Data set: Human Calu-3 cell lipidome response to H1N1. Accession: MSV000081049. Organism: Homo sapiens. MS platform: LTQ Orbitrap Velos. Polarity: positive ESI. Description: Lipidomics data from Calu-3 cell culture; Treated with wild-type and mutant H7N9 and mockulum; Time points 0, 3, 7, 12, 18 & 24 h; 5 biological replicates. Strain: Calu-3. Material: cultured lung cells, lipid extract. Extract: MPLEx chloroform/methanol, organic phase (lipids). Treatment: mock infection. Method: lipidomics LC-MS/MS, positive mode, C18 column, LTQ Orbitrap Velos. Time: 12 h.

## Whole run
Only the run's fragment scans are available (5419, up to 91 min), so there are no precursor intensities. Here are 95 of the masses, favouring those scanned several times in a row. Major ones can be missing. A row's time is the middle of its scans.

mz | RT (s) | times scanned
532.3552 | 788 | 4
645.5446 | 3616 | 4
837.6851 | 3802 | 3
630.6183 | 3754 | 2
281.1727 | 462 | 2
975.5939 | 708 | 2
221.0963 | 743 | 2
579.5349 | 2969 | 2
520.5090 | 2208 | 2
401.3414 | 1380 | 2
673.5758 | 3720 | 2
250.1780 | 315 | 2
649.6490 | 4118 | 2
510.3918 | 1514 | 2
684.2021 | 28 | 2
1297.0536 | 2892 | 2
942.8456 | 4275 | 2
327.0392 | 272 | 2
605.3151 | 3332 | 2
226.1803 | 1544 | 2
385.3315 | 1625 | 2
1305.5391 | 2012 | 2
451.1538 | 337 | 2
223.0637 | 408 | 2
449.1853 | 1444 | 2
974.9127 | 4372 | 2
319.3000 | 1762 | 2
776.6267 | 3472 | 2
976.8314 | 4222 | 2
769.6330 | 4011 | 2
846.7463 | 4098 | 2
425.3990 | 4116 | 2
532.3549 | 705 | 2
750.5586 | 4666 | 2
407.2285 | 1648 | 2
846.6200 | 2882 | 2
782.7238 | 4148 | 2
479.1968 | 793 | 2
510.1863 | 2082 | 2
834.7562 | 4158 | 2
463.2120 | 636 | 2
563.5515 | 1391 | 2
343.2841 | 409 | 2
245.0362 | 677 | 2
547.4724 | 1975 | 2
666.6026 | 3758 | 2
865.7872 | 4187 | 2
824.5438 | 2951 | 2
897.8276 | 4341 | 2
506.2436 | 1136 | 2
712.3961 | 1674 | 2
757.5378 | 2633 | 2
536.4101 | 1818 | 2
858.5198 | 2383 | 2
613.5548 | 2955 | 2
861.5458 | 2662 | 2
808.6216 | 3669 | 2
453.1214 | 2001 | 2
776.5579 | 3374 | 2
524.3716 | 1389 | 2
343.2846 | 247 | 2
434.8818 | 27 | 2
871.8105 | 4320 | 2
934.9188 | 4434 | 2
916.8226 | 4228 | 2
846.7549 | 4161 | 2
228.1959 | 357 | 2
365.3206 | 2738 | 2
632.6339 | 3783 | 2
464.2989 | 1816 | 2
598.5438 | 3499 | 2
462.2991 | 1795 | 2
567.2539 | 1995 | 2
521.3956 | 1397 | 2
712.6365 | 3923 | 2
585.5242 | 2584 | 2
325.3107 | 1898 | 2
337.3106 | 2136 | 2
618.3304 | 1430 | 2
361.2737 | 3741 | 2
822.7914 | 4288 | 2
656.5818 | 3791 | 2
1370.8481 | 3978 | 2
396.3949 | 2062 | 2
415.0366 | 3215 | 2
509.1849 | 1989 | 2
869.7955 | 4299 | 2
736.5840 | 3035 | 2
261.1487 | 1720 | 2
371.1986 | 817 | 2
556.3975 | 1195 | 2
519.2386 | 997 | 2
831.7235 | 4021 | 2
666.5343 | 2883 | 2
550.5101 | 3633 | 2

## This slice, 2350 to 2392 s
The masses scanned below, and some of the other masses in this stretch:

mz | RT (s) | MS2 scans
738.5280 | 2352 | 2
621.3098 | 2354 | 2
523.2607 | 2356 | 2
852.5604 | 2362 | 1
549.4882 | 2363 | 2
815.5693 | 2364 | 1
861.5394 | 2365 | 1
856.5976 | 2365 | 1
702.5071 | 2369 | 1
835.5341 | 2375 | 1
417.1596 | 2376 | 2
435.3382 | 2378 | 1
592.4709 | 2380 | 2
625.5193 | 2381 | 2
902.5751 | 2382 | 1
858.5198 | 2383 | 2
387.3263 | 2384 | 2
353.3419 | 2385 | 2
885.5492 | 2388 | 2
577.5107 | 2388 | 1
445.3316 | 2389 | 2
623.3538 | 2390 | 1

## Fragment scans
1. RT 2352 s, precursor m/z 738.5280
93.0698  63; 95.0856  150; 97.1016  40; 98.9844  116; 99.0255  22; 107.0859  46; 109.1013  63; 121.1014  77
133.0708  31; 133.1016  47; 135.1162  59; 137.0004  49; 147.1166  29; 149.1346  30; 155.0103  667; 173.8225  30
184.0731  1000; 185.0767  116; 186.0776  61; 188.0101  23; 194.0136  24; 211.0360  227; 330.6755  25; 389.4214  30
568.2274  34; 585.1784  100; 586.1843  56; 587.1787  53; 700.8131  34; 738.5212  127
Small ions: 135.1162 C10H15+, 121.1014 C9H13+, 109.1013 C8H13+, 95.0856 C7H11+, 93.0698 C7H9+.

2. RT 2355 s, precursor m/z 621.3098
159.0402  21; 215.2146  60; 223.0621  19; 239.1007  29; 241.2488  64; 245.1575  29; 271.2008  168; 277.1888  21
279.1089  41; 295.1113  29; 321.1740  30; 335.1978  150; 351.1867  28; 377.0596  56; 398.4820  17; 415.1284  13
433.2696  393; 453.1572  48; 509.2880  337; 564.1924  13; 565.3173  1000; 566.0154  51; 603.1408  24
The ion is C33H51O7P2+. A better scan would help confirm this.

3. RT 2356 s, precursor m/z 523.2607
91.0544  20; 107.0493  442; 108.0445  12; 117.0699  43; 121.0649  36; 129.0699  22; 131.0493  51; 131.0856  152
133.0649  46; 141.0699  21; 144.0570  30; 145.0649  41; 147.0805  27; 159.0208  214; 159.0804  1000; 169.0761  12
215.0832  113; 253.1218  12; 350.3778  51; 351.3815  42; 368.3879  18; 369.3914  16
Small ions: 131.0856 C10H11+, 107.0493 C7H7O+. Candidate ion formulas, none certain: C31H40O5P+ 0.10.

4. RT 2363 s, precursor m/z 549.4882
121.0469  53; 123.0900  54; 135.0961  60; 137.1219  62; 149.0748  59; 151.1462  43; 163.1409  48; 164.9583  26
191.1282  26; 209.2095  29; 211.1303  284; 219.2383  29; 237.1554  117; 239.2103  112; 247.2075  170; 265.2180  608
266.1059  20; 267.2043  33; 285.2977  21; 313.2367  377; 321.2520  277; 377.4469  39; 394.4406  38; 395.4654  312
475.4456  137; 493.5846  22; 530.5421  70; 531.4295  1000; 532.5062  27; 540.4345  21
The ion is C35H65O4+. A better scan would help confirm this.

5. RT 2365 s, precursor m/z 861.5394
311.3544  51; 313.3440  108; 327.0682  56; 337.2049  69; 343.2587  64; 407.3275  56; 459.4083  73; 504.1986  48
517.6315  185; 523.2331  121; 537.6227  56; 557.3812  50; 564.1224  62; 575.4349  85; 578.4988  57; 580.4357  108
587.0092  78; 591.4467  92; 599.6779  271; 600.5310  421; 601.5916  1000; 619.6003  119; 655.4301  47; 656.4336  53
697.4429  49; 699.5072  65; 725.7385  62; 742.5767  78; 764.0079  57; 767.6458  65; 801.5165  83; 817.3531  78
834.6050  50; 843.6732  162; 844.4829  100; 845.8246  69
Tentatively the lipid PI 34:1 (C43H81O13P, [M+Na]+). What was isolated is the M+2 isotope of that ion. (p = 0.58)

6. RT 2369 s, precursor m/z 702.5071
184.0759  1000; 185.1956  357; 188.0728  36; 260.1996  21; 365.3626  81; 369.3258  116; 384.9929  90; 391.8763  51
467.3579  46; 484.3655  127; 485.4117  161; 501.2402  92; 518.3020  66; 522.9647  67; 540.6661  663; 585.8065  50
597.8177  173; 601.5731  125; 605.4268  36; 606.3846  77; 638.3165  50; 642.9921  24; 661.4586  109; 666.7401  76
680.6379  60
C38H73NO8P+; most likely C38H72NO8P as [M+H]+. No structure assigned.

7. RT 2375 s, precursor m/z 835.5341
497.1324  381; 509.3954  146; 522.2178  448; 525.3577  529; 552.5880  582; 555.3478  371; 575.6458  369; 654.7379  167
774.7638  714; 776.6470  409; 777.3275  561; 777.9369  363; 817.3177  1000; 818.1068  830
Ion formula probably C48H76NaO10+. A better scan would help confirm this.

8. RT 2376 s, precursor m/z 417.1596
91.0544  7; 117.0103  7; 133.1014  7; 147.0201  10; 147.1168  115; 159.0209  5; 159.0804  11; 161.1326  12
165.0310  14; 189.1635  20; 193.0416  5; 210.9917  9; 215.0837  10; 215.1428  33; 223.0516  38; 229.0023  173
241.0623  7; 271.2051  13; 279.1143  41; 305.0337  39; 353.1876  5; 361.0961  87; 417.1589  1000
Tentatively CC(C)(C)c1ccc(OP2OCC3(COP(O)OC3)CO2)c(C(C)(C)C)c1 or a related isomer (C19H30O6P2, [M+H]+). (p = 0.51).
Candidates for C19H30O6P2 [M+H]+, with the chance of each: 0.35 CC(C)(C)c1ccc(OP2OCC3(COP(O)OC3)CO2)c(C(C)(C)C)c1; 0.65 not listed
Peak formulas, by exact mass: 417.1589 C19H31O6P2+ precursor; 361.0961 C15H23O6P2+ (loss of C4H8); 305.0337 C11H15O6P2+ (loss of C8H16); 279.1143 C15H20O3P+ (loss of C4H11O3P); 229.0023 C5H11O6P2+ (loss of C14H20); 223.0516 C11H12O3P+ (loss of C8H19O3P); 215.1428 C15H19O+; 215.0837 C10H16O3P+; 210.9917 C5H9O5P2+; 189.1635 C14H21+; 161.1326 C12H17+; 159.0804 C11H11O+; 147.1168 C11H15+; 147.0201 C5H8O3P+; 91.0544 C7H7+

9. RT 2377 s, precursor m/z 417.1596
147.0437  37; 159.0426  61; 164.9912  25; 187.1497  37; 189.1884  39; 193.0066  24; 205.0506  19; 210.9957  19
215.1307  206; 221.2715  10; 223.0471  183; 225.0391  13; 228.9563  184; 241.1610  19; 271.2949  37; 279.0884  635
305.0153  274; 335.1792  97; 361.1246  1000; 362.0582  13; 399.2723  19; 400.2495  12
Ion formula probably C19H31O6P2+. A better scan would help confirm this.

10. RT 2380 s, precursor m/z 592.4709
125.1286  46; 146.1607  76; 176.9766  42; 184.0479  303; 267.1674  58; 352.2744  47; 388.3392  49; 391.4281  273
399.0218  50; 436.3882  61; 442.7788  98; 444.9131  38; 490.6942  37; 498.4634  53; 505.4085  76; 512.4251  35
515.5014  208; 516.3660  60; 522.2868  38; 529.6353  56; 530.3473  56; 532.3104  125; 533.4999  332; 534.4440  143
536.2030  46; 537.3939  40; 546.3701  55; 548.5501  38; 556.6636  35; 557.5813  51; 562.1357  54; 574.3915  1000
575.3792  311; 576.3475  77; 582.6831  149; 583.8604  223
The ion is C32H67NO6P+. A better scan would help confirm this.

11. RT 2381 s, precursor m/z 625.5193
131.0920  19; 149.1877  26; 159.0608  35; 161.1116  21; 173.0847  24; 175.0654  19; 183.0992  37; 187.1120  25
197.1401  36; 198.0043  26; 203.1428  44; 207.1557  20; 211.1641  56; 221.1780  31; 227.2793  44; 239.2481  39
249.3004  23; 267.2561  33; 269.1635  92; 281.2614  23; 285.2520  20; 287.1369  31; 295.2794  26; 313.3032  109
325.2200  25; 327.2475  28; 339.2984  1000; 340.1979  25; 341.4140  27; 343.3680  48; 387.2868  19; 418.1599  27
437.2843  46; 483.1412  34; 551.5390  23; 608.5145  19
The ion is C41H69O4+. A better scan would help confirm this. Some main peaks are unassigned, so the spectrum may be mixed.

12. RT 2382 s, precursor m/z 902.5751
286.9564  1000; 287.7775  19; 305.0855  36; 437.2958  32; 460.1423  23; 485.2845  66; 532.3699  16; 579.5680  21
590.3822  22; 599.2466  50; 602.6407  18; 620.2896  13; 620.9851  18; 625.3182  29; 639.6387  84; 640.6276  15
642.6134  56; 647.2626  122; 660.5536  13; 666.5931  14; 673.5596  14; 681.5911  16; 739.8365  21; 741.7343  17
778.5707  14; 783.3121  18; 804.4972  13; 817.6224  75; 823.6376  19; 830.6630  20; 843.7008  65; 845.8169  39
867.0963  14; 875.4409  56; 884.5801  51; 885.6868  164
Ion formula probably C47H85NO13P+. This ion alone may not settle the call.

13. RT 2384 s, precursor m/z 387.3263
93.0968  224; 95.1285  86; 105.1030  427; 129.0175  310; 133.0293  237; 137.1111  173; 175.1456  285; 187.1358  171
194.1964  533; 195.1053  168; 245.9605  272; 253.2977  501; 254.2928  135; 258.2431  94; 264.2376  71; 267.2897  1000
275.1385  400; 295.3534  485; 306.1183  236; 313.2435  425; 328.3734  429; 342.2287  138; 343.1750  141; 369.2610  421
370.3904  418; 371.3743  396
The ion is C26H43O2+. A better scan would help confirm this. Some main peaks are unassigned, so the spectrum may be mixed.

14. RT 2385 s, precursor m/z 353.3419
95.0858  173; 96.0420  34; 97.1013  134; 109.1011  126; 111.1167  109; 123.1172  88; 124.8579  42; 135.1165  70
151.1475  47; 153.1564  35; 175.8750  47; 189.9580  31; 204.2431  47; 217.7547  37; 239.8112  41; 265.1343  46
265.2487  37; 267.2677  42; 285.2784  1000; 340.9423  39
C23H45O2+; most likely C23H44O2 as [M+H]+. No structure assigned. (p = 0.87).
Peak formulas, by exact mass: 285.2784 C18H37O2+ (loss of C5H8); 267.2677 C18H35O+ (loss of C5H10O); 151.1475 C11H19+; 135.1165 C10H15+; 123.1172 C9H15+; 111.1167 C8H15+; 109.1011 C8H13+; 97.1013 C7H13+; 95.0858 C7H11+

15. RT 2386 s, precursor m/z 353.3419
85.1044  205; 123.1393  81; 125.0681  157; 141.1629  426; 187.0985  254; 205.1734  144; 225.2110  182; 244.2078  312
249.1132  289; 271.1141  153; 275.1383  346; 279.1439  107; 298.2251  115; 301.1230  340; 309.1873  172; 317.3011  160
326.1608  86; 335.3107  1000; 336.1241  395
The ion is C23H45O2+. A better scan would help confirm this.

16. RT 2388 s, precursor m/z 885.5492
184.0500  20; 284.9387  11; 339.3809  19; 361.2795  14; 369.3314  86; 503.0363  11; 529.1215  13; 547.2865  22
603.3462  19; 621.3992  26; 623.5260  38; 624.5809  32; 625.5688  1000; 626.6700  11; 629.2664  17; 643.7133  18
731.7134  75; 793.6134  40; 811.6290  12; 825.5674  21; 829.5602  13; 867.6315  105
Probably PI 38:5, C47H81O13P, as [M+H]+. This ion alone may not settle the call. (p = 0.87)

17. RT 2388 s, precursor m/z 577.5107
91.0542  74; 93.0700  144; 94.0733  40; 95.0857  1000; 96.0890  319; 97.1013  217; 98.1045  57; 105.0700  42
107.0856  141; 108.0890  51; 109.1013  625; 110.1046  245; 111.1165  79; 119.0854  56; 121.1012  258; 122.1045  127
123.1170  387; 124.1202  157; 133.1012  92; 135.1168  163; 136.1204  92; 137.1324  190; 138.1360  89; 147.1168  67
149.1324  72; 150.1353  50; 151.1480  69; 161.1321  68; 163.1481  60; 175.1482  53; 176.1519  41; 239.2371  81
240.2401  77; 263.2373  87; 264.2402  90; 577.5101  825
Small ions: 163.1481 C12H19+, 161.1321 C12H17+, 151.1480 C11H19+, 149.1324 C11H17+, 147.1168 C11H15+, 137.1324 C10H17+, 135.1168 C10H15+, 133.1012 C10H13+, 123.1170 C9H15+, 121.1012 C9H13+, 119.0854 C9H11+, 111.1165 C8H15+, 109.1013 C8H13+, 107.0856 C8H11+, 97.1013 C7H13+, 95.0857 C7H11+, 93.0700 C7H9+, 91.0542 C7H7+. Candidate ion formulas, none certain: C37H70O2P+ 0.78.

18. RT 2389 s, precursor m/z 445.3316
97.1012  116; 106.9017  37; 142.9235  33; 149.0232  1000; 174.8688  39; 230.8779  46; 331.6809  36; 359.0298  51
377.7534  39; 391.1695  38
Ion formula probably C28H45O4+. A better scan would help confirm this. (p = 0.88).
Candidates for C28H44O4 [M+H]+, with the chance of each: 0.09 CCCCCCC=CCCOC(=O)c1ccccc1C(=O)OCCCCCCCCCC (in silico); 0.03 CC1CCC(C(C)C)C(OC(=O)C2=CCC(C(=O)OC3CC(C)CCC3C(C)C)=CC2)C1; 0.88 not listed
Peak formulas, by exact mass: 149.0232 C8H5O3+; 97.1012 C7H13+

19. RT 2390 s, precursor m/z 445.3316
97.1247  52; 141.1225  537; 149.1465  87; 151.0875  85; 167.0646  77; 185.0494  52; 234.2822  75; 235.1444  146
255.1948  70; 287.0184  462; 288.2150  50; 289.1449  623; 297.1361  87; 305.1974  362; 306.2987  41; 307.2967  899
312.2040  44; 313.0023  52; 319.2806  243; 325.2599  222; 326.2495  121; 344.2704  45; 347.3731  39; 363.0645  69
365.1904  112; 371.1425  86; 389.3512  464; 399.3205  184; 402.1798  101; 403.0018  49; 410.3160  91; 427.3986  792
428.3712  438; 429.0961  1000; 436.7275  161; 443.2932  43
Ion formula probably C28H45O4+. A better scan would help confirm this.

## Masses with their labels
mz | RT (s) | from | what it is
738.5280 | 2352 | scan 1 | unknown
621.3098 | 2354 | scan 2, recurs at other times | probably C33H51O7P2+ (perhaps background, or a peak's tail)
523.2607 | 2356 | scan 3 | unknown
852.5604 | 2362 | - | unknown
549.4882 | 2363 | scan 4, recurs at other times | probably C35H65O4+ (perhaps background, or a peak's tail)
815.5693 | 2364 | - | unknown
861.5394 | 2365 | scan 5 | perhaps an isotope peak of C43H81NaO13P+
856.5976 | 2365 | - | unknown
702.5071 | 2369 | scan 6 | probably C38H72NO8P [M+H]+
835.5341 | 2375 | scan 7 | tentatively C48H76NaO10+
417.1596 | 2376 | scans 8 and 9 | tentatively CC(C)(C)c1ccc(OP2OCC3(COP(O)OC3)CO2)c(C(C)(C)C)c1 or an isomer, C19H30O6P2 [M+H]+, usually a lab contaminant
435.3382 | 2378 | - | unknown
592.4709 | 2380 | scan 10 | probably C32H67NO6P+
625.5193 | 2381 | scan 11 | probably C41H69O4+ (the spectrum may be mixed)
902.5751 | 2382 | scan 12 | tentatively C47H85NO13P+
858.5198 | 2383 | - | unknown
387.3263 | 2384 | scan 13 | probably C26H43O2+ (the spectrum may be mixed)
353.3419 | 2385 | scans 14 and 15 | probably C23H44O2 [M+H]+
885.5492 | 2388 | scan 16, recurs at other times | likely PI 38:5, C47H81O13P [M+H]+ (perhaps background, or a peak's tail)
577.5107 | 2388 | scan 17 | unknown
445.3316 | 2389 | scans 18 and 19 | tentatively C28H45O4+
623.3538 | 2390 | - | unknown